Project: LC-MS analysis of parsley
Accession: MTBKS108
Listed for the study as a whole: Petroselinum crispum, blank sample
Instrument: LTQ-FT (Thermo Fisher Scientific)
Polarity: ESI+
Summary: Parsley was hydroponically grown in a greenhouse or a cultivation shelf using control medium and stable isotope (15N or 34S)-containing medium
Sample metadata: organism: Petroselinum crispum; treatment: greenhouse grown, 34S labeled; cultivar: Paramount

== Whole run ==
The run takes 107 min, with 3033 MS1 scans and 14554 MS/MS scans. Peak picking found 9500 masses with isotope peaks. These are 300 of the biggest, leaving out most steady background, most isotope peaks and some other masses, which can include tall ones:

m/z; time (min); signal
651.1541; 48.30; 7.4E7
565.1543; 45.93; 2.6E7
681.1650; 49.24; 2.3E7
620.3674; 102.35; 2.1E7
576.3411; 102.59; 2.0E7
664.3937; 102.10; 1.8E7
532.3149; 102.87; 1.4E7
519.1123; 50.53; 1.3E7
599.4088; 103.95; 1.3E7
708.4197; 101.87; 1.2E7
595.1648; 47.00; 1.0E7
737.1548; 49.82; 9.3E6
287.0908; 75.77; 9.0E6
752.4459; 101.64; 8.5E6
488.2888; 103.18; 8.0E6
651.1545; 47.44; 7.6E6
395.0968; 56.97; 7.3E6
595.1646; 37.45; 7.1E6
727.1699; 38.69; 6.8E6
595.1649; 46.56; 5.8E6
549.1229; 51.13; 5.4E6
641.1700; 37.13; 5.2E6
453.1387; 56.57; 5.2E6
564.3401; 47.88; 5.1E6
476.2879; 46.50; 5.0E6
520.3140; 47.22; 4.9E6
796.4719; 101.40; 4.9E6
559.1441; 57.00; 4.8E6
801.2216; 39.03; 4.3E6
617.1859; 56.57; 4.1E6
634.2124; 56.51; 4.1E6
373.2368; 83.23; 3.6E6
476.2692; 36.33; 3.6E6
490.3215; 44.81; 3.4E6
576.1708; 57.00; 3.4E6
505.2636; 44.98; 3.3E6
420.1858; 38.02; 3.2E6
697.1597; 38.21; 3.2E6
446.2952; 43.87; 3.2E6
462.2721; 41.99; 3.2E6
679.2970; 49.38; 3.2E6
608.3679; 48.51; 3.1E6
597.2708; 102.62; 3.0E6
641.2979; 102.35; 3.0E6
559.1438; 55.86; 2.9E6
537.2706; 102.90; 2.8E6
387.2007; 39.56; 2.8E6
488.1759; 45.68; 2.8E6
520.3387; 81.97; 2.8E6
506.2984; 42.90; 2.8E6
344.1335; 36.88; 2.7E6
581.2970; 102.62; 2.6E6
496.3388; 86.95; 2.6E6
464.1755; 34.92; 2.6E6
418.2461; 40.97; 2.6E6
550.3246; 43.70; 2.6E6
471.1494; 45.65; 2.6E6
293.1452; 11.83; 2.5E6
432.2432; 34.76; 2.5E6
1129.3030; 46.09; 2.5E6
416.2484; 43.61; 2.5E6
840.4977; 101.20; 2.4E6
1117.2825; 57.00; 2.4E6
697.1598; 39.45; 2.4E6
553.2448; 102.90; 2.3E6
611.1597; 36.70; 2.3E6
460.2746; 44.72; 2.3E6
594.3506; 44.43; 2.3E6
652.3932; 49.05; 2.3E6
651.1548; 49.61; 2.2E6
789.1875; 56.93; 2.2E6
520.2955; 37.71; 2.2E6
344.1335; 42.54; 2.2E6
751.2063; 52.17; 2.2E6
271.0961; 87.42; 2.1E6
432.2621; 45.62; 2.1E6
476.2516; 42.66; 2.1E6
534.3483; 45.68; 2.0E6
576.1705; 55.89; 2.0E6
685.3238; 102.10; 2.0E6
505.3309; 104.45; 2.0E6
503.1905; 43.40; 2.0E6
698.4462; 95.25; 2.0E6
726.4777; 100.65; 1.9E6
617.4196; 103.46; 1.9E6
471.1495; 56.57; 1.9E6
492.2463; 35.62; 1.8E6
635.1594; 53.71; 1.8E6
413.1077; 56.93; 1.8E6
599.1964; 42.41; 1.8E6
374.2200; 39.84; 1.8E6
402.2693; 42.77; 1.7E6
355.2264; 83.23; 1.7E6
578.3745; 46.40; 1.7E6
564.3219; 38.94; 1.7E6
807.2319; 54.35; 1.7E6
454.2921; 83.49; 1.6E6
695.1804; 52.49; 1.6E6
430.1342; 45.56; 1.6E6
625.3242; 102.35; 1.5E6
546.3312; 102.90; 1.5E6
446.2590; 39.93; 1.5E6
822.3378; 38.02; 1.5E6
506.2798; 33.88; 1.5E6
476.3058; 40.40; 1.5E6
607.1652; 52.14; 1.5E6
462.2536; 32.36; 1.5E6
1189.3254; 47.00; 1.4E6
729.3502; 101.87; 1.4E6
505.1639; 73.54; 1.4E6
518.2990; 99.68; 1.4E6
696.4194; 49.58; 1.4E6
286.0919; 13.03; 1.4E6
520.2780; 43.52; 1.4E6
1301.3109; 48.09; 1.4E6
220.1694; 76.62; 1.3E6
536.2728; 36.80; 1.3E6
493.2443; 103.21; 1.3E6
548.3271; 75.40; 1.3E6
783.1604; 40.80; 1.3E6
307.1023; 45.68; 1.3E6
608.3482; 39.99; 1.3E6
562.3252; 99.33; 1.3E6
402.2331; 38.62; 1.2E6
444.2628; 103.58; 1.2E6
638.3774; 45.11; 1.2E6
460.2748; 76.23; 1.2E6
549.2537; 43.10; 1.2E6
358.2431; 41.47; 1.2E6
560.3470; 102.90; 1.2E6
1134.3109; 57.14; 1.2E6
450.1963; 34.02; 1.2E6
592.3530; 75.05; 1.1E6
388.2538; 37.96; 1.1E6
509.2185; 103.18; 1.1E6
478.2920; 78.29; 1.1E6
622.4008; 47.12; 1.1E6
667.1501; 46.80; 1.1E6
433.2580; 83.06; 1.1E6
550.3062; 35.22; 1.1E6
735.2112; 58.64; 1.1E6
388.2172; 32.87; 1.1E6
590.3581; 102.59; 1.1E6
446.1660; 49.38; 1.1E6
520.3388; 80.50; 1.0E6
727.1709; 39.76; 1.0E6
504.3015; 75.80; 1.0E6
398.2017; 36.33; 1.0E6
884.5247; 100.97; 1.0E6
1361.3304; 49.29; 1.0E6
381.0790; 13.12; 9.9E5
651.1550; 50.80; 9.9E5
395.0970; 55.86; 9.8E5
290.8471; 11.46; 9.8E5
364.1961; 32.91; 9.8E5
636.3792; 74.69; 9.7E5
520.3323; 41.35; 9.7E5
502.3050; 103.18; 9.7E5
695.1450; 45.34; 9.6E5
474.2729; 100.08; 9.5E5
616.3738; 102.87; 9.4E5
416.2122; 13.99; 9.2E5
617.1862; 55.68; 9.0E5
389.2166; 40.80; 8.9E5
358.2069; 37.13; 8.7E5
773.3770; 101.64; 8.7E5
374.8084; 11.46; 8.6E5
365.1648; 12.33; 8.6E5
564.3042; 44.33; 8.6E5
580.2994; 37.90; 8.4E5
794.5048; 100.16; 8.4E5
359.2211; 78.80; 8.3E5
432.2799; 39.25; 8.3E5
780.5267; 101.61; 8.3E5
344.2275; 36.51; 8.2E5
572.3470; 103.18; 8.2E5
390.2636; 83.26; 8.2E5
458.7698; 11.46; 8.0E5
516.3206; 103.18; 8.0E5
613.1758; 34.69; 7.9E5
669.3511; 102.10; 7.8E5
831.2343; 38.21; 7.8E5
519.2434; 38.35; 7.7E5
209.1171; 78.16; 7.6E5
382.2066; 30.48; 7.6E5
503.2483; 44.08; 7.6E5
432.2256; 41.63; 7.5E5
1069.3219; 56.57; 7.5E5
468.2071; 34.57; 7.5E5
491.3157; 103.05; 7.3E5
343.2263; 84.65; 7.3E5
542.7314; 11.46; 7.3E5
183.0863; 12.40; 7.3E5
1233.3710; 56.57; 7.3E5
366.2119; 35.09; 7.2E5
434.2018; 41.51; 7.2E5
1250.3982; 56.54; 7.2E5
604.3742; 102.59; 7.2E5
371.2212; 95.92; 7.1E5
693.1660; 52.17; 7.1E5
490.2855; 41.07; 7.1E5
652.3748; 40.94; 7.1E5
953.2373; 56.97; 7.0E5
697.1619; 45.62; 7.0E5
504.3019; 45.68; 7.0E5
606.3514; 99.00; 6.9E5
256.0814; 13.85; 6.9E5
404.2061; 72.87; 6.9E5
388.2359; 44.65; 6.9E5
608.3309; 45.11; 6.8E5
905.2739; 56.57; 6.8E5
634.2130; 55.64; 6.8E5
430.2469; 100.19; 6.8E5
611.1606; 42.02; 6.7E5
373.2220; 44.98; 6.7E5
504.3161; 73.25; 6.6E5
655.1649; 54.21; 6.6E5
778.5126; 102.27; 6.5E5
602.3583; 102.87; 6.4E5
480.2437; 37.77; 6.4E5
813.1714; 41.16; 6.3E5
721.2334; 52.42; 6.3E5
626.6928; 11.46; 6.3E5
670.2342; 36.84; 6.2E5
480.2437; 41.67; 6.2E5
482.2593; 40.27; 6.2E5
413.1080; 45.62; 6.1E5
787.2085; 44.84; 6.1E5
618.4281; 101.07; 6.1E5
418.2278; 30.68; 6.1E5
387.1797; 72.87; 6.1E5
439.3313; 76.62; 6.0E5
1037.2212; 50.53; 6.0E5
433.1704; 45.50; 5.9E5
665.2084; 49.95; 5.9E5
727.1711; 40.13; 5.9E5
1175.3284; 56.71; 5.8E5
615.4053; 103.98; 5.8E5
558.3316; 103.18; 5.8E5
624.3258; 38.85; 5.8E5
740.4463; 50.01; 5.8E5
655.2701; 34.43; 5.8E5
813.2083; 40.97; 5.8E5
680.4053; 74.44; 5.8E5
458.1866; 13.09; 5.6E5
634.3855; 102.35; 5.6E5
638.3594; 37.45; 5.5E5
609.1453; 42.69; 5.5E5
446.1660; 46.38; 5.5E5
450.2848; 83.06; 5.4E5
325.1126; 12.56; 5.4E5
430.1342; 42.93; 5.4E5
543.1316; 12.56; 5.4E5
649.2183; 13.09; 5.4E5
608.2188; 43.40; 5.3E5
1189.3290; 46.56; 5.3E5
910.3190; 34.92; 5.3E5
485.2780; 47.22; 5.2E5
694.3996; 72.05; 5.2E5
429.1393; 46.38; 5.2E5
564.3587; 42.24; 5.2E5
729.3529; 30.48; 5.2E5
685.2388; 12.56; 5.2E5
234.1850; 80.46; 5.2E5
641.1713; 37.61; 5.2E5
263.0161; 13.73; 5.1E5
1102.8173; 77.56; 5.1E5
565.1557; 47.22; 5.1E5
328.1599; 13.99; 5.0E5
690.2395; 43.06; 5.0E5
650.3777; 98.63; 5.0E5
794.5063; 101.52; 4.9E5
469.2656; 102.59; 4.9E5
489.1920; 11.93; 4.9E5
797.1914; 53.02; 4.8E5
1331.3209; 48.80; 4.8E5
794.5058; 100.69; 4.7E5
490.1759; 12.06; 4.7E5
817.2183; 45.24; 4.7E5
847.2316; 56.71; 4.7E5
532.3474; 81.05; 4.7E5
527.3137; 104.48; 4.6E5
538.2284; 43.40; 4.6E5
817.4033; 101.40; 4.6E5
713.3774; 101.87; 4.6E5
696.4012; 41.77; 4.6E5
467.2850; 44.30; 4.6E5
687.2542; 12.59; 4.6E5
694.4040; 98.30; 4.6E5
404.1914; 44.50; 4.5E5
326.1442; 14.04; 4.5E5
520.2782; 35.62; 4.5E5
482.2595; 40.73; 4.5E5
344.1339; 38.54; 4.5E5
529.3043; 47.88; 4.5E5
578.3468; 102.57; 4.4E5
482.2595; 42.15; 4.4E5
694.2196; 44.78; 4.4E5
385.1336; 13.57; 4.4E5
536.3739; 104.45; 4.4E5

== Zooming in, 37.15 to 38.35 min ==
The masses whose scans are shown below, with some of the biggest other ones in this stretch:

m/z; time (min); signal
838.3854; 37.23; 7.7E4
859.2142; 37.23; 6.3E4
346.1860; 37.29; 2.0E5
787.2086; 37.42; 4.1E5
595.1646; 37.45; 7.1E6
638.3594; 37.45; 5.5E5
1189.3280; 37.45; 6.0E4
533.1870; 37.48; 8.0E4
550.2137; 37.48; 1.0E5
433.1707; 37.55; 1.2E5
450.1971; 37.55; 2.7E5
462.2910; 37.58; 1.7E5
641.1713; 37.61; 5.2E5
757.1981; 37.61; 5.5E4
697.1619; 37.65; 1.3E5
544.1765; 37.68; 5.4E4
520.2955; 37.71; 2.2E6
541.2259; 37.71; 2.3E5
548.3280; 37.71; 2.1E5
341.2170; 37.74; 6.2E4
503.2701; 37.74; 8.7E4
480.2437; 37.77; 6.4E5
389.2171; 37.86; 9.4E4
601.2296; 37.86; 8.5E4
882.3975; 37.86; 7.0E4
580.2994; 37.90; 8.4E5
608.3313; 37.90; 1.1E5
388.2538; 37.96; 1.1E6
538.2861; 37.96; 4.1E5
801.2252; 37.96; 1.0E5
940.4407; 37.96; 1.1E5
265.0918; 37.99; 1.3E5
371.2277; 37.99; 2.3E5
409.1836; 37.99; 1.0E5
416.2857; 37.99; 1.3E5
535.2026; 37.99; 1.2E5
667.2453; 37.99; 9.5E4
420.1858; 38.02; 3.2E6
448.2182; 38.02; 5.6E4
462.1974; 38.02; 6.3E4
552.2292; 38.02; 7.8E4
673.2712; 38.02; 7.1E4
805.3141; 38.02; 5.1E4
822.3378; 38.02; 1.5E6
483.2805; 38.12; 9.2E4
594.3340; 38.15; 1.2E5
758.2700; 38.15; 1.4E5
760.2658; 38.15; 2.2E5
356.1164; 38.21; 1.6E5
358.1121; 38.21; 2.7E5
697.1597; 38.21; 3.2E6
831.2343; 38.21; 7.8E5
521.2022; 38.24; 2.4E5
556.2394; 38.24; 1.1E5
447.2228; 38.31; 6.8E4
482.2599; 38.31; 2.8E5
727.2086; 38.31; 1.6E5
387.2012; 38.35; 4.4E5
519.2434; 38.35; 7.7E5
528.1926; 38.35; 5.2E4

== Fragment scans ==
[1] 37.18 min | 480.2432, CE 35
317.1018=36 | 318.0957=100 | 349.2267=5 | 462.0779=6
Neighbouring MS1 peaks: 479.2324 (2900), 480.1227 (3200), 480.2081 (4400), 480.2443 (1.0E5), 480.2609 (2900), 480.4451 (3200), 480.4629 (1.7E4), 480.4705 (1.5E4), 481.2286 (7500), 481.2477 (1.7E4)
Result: Tentative formulas, best first: C17H44N3O6P2S+ 0.27.

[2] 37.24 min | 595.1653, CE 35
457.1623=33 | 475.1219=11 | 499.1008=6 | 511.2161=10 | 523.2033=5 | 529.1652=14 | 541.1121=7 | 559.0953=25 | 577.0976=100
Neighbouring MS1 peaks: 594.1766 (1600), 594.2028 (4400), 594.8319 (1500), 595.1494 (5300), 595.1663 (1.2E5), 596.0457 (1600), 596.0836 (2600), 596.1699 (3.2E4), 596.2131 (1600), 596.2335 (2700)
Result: Best ion formula, uncertain: C27H31O15+. A better scan would help confirm this. Much of the strong signal is not assigned to this ion.

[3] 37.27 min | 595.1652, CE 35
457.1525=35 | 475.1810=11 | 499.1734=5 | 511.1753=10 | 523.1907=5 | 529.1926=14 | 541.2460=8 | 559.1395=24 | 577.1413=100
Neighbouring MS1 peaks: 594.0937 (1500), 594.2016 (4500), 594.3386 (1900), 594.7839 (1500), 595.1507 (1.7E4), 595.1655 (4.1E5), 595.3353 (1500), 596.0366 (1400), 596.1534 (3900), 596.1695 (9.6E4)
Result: Best ion formula, uncertain: C27H31O15+. Much of the strong signal is not assigned to this ion.

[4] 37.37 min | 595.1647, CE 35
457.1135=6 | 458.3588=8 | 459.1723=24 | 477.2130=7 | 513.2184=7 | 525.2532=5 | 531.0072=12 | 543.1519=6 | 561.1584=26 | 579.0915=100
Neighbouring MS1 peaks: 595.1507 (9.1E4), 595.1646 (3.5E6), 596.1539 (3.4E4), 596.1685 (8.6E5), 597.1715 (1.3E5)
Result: Best ion formula, uncertain: C27H31O15+. Much of the strong signal is not assigned to this ion.

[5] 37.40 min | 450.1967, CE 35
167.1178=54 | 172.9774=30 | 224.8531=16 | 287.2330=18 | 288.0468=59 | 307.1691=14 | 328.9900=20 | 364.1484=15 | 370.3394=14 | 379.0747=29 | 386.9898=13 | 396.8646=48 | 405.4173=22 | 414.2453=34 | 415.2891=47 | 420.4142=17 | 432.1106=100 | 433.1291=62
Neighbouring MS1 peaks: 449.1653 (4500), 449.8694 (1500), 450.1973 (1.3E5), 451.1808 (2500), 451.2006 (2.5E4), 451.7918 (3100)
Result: Unassigned.

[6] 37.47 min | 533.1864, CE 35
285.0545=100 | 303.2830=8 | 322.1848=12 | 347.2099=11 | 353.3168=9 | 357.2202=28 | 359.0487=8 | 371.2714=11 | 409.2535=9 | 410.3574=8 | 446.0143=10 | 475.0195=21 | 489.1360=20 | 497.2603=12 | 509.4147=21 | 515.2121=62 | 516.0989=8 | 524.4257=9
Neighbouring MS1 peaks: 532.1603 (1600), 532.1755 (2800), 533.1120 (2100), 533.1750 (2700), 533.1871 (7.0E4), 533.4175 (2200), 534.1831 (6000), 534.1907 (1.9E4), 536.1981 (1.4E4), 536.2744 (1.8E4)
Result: Best ion formula, uncertain: C23H33O14+. Much of the strong signal is not assigned to this ion.

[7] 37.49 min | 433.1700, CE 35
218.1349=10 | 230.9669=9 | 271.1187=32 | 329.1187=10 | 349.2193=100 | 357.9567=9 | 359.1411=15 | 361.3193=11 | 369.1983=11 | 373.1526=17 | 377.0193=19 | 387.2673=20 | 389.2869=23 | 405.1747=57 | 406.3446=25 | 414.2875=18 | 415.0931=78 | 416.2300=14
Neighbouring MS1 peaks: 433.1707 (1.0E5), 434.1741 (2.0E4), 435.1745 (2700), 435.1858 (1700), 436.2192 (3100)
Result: Precursor loses CO to 405.1747, C6H10O5 to 271.1187.

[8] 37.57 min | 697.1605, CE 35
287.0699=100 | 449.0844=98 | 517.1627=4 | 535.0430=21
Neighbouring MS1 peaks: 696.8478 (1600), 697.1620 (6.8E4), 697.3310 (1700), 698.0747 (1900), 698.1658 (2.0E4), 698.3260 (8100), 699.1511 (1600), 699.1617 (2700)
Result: Ion formula C30H33O19+; adduct and structure open. A better scan would help confirm this. Much of the strong signal is not assigned to this ion.

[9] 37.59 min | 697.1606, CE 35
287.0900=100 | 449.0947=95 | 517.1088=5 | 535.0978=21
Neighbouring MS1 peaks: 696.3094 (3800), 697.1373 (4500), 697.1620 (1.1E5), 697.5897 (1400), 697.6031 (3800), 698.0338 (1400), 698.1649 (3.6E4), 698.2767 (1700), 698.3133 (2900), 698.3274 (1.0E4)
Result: Ion formula C30H33O19+; adduct and structure open. A better scan would help confirm this.

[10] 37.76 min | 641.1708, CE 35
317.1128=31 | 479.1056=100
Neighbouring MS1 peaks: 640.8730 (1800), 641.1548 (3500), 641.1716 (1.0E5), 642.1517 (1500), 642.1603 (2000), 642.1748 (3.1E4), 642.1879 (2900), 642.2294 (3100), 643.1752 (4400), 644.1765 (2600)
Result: Best ion formula, uncertain: C28H33O17+. A better scan would help confirm this.

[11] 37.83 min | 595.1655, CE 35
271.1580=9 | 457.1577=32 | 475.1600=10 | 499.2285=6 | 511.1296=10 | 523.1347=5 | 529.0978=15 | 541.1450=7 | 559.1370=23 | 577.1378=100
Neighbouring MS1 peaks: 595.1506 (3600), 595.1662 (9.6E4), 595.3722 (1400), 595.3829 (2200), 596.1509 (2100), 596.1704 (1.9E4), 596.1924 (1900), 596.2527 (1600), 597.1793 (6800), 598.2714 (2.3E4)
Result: Best ion formula, uncertain: C27H31O15+. Much of the strong signal is not assigned to this ion.

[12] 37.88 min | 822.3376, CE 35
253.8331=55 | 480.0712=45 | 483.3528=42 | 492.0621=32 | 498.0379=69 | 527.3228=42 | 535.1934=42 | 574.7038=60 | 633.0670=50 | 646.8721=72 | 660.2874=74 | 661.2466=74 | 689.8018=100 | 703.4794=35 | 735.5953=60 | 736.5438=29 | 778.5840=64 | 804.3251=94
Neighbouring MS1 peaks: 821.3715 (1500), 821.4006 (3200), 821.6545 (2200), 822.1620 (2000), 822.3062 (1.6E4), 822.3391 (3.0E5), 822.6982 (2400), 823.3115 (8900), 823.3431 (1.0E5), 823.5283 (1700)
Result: Precursor loses H2O to 804.3251, C6H10O5 to 660.2874.

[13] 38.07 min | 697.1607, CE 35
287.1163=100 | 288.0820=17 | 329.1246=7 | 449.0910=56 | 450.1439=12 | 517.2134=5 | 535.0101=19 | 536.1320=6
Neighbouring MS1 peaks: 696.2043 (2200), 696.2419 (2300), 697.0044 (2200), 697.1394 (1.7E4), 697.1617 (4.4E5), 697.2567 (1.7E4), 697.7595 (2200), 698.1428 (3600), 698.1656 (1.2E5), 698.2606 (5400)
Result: Best ion formula, uncertain: C30H33O19+. A better scan would help confirm this. Much of the strong signal is not assigned to this ion.

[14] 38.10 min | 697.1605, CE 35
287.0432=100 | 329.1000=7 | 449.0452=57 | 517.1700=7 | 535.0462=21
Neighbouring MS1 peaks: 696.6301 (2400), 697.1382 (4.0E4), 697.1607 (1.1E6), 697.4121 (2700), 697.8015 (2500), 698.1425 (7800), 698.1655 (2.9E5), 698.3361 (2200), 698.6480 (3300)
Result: Ion formula C30H33O19+; adduct and structure open. A better scan would help confirm this. Much of the strong signal is not assigned to this ion.

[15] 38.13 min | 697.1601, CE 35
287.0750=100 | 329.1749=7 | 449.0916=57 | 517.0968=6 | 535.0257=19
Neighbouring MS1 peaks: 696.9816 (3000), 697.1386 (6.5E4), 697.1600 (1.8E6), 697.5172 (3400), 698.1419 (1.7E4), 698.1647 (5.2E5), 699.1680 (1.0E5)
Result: Ion formula C30H33O19+; adduct and structure open. A better scan would help confirm this.
Peaks:
517.0968 C24H21O13+
449.0916 C17H21O14+
329.1749 C20H25O4+
287.0750 C12H15O8+
Possible structures for C30H33O19 [M]+ (probability):
Cyanidin 3-O-(6''-malonyl-3''-glucosyl-glucoside), O=C(O)CC(=O)OCC1OC(Oc2cc3c(O)cc(O)cc3[o+]c2-c2ccc(O)c(O)c2)C(O)C(OC2OC(CO)C(O)C(O)C2O)C1O 0.11
Cyanidin 3-(6''-malonylglucoside)-5-glucoside, O=C(O)CC(=O)OCC1OC(Oc2cc3c(OC4OC(CO)C(O)C(O)C4O)cc(O)cc3[o+]c2-c2ccc(O)c(O)c2)C(O)C(O)C1O 0.05
O=C(O)CC(=O)OCC1OC(Oc2cc3c(O)cc(O)cc3[o+]c2-c2ccc(O)c(OC3OC(CO)C(O)C(O)C3O)c2)C(O)C(O)C1O 0.04
none of these 0.80

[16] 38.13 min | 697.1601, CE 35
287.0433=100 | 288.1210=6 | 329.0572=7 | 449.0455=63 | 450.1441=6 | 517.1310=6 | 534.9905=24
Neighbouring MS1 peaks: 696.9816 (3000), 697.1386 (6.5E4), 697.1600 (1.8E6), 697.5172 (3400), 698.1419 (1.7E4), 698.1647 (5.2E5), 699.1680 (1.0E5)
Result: Ion formula C30H33O19+; adduct and structure open. A better scan would help confirm this. Much of the strong signal is not assigned to this ion.

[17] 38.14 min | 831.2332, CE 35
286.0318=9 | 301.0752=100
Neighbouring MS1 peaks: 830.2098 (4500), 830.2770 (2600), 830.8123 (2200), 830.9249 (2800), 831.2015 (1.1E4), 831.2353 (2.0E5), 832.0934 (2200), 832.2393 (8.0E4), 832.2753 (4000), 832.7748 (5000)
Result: Ion C39H43O20+, likely [M]+ of C39H43O20; structure open.

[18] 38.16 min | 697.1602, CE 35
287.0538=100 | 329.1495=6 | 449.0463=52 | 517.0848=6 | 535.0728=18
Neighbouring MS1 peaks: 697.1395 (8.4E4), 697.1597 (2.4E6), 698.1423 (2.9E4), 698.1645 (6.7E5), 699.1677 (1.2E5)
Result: Ion formula C30H33O19+; adduct and structure open.
Peaks:
535.0728 C23H19O15+
517.0848 C20H21O16+
287.0538 C15H11O6+
Possible structures for C30H33O19 [M]+ (probability):
Cyanidin 3-O-(6''-malonyl-3''-glucosyl-glucoside), O=C(O)CC(=O)OCC1OC(Oc2cc3c(O)cc(O)cc3[o+]c2-c2ccc(O)c(O)c2)C(O)C(OC2OC(CO)C(O)C(O)C2O)C1O 0.13
Cyanidin 3-(6''-malonylglucoside)-5-glucoside, O=C(O)CC(=O)OCC1OC(Oc2cc3c(OC4OC(CO)C(O)C(O)C4O)cc(O)cc3[o+]c2-c2ccc(O)c(O)c2)C(O)C(O)C1O 0.06
O=C(O)CC(=O)OCC1OC(Oc2cc3c(O)cc(O)cc3[o+]c2-c2ccc(O)c(OC3OC(CO)C(O)C(O)C3O)c2)C(O)C(O)C1O 0.06
none of these 0.75

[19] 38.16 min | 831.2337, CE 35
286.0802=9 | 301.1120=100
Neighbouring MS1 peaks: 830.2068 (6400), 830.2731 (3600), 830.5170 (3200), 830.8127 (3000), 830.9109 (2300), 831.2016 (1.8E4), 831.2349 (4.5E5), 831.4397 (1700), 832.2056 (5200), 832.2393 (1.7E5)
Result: Best ion formula, uncertain: C39H43O20+. A better scan would help confirm this.
Peaks:
301.1120 C10H21O10+
Possible structures for C39H43O20 [M]+ (probability):
Alatanin 2, COc1cc(-c2[o+]c3cc(O)cc(O)c3cc2OC2OC(COC3OC(CO)C(O)C(O)C3O)C(OC(=O)C=Cc3cc(OC)c(O)c(OC)c3)C(O)C2O)ccc1O 0.17
none of these 0.83

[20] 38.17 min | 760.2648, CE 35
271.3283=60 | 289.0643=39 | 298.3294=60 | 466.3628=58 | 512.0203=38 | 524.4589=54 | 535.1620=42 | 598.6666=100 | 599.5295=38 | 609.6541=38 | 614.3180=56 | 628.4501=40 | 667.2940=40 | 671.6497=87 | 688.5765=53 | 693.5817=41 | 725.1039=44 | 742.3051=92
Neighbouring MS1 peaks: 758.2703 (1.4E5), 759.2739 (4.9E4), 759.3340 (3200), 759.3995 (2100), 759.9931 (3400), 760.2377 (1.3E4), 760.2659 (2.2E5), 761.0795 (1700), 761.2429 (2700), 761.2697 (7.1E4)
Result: Best ion formula, uncertain: C33H46NO19+. Much of the strong signal is not assigned to this ion.

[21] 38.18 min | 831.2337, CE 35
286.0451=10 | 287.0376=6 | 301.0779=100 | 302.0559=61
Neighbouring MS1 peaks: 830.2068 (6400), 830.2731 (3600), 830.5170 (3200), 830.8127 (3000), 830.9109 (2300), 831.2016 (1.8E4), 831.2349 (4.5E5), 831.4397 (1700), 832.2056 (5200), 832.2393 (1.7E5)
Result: Best ion formula, uncertain: C39H43O20+. A better scan would help confirm this.
Peaks:
301.0779 C9H17O11+
Possible structures for C39H43O20 [M]+ (probability):
Alatanin 2, COc1cc(-c2[o+]c3cc(O)cc(O)c3cc2OC2OC(COC3OC(CO)C(O)C(O)C3O)C(OC(=O)C=Cc3cc(OC)c(O)c(OC)c3)C(O)C2O)ccc1O 0.17
none of these 0.83

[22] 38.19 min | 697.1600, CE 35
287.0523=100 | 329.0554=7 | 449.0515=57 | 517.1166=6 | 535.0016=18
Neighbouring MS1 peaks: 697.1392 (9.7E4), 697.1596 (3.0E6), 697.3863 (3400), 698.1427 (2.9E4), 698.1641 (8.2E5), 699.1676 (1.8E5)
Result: Best ion formula, uncertain: C30H33O19+.

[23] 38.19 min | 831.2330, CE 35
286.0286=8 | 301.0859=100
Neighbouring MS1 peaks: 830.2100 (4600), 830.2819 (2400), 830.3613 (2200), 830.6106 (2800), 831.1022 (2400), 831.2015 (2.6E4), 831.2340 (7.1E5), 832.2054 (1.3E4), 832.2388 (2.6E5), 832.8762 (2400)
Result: Best ion formula, uncertain: C39H43O20+. A better scan would help confirm this.
Peaks:
301.0859 C20H13O3+
Possible structures for C39H43O20 [M]+ (probability):
Alatanin 2, COc1cc(-c2[o+]c3cc(O)cc(O)c3cc2OC2OC(COC3OC(CO)C(O)C(O)C3O)C(OC(=O)C=Cc3cc(OC)c(O)c(OC)c3)C(O)C2O)ccc1O 0.17
none of these 0.83

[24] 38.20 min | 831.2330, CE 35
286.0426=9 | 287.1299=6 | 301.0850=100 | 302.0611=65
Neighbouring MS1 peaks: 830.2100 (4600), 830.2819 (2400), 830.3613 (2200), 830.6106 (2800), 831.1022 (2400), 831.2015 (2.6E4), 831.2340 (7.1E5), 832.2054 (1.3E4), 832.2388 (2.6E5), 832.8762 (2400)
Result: Best ion formula, uncertain: C39H43O20+. A better scan would help confirm this.
Peaks:
301.0850 C20H13O3+
Possible structures for C39H43O20 [M]+ (probability):
Alatanin 2, COc1cc(-c2[o+]c3cc(O)cc(O)c3cc2OC2OC(COC3OC(CO)C(O)C(O)C3O)C(OC(=O)C=Cc3cc(OC)c(O)c(OC)c3)C(O)C2O)ccc1O 0.17
none of these 0.83

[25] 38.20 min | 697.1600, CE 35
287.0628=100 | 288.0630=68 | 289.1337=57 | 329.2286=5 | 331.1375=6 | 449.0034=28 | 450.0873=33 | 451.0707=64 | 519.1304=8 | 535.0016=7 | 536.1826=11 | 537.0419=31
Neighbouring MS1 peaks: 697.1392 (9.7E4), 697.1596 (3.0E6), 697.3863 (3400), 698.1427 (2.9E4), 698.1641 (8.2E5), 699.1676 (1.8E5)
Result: Ion formula C30H33O19+; adduct and structure open. A better scan would help confirm this.

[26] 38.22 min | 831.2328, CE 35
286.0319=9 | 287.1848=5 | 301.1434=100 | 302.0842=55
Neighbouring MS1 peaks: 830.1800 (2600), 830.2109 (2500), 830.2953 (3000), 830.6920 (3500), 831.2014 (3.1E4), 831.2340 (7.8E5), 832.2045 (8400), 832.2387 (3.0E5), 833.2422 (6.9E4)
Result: Best ion formula, uncertain: C39H43O20+. A better scan would help confirm this.
Peaks:
301.1434 C18H21O4+
287.1848 C15H27O5+
Possible structures for C39H43O20 [M]+ (probability):
Alatanin 2, COc1cc(-c2[o+]c3cc(O)cc(O)c3cc2OC2OC(COC3OC(CO)C(O)C(O)C3O)C(OC(=O)C=Cc3cc(OC)c(O)c(OC)c3)C(O)C2O)ccc1O 0.19
none of these 0.81

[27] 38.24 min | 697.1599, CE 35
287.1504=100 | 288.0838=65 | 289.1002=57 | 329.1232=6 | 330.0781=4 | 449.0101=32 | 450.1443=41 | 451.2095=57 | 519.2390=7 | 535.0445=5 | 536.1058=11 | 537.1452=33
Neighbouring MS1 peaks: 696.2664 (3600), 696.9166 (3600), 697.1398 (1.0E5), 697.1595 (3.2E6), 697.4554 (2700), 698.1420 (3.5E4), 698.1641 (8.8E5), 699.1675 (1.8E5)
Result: Ion formula C30H33O19+; adduct and structure open. A better scan would help confirm this.
Peaks:
329.1232 C15H21O8+
289.1002 C23H13+
288.0838 C12H16O8+•
Possible structures for C30H33O19 [M]+ (probability):
Cyanidin 3-O-(6''-malonyl-3''-glucosyl-glucoside), O=C(O)CC(=O)OCC1OC(Oc2cc3c(O)cc(O)cc3[o+]c2-c2ccc(O)c(O)c2)C(O)C(OC2OC(CO)C(O)C(O)C2O)C1O 0.11
Cyanidin 3-(6''-malonylglucoside)-5-glucoside, O=C(O)CC(=O)OCC1OC(Oc2cc3c(OC4OC(CO)C(O)C(O)C4O)cc(O)cc3[o+]c2-c2ccc(O)c(O)c2)C(O)C(O)C1O 0.05
O=C(O)CC(=O)OCC1OC(Oc2cc3c(O)cc(O)cc3[o+]c2-c2ccc(O)c(OC3OC(CO)C(O)C(O)C3O)c2)C(O)C(O)C1O 0.04
none of these 0.80

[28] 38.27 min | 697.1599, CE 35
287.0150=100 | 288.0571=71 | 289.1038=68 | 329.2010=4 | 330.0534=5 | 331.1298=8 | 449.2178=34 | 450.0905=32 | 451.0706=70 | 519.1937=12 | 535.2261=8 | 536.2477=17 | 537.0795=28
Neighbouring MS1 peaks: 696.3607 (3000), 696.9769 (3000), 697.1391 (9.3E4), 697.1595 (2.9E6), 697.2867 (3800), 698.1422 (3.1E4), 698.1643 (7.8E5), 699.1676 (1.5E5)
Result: Ion formula C30H33O19+; adduct and structure open. A better scan would help confirm this.

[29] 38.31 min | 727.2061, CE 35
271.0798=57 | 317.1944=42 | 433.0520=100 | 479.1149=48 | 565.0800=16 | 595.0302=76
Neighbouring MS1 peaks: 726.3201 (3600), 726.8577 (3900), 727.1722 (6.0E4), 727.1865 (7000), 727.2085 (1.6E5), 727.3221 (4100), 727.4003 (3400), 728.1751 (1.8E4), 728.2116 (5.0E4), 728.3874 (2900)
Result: Tentative formulas, best first: C26H40N4O18P+ 0.17.

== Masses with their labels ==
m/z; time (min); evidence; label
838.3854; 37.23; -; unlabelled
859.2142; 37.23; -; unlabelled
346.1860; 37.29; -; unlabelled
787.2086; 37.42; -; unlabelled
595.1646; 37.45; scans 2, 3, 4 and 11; tentatively C27H31O15+ (the spectrum may be mixed)
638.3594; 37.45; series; likely an ethoxylated polymer, one of a series with steps of C2H4O
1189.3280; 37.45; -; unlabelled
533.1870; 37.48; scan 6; tentatively C23H33O14+ (the spectrum may be mixed)
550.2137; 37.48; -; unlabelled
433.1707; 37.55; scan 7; unlabelled
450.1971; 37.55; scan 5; unlabelled
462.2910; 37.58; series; likely an ethoxylated polymer, one of a series with steps of C2H4O
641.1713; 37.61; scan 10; tentatively C28H33O17+
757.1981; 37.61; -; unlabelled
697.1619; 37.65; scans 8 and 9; probably C30H33O19+ (the spectrum may be mixed)
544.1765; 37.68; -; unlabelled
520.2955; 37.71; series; likely an ethoxylated polymer, one of a series with steps of C2H4O
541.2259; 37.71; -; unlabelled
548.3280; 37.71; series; likely an ethoxylated polymer, one of a series with steps of C2H4O
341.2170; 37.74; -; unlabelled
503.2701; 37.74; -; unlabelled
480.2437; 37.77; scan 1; unlabelled
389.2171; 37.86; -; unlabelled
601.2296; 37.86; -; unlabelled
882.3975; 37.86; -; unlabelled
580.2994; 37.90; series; likely an ethoxylated polymer, one of a series with steps of C2H4O
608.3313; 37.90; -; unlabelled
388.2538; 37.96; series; likely an ethoxylated polymer, one of a series with steps of C2H4O
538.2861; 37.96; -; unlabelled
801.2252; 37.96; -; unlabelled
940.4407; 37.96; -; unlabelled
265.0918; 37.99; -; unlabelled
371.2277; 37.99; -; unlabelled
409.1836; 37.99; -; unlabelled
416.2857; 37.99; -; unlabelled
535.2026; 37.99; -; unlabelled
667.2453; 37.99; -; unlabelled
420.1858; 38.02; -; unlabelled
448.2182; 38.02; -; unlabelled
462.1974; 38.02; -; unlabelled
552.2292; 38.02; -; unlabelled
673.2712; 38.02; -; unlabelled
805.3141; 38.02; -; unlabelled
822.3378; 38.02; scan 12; unlabelled
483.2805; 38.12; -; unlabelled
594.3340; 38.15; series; likely an ethoxylated polymer, one of a series with steps of C2H4O
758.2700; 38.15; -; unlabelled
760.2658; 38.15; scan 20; tentatively C33H46NO19+ (the spectrum may be mixed)
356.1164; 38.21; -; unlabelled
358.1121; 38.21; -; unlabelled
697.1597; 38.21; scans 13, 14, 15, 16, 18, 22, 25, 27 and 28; tentatively C30H33O19+ (the spectrum may be mixed)
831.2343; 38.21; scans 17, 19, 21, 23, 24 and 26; probably C39H43O20 [M]+
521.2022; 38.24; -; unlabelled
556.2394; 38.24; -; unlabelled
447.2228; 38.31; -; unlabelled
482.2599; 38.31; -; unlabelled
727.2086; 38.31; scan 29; unlabelled
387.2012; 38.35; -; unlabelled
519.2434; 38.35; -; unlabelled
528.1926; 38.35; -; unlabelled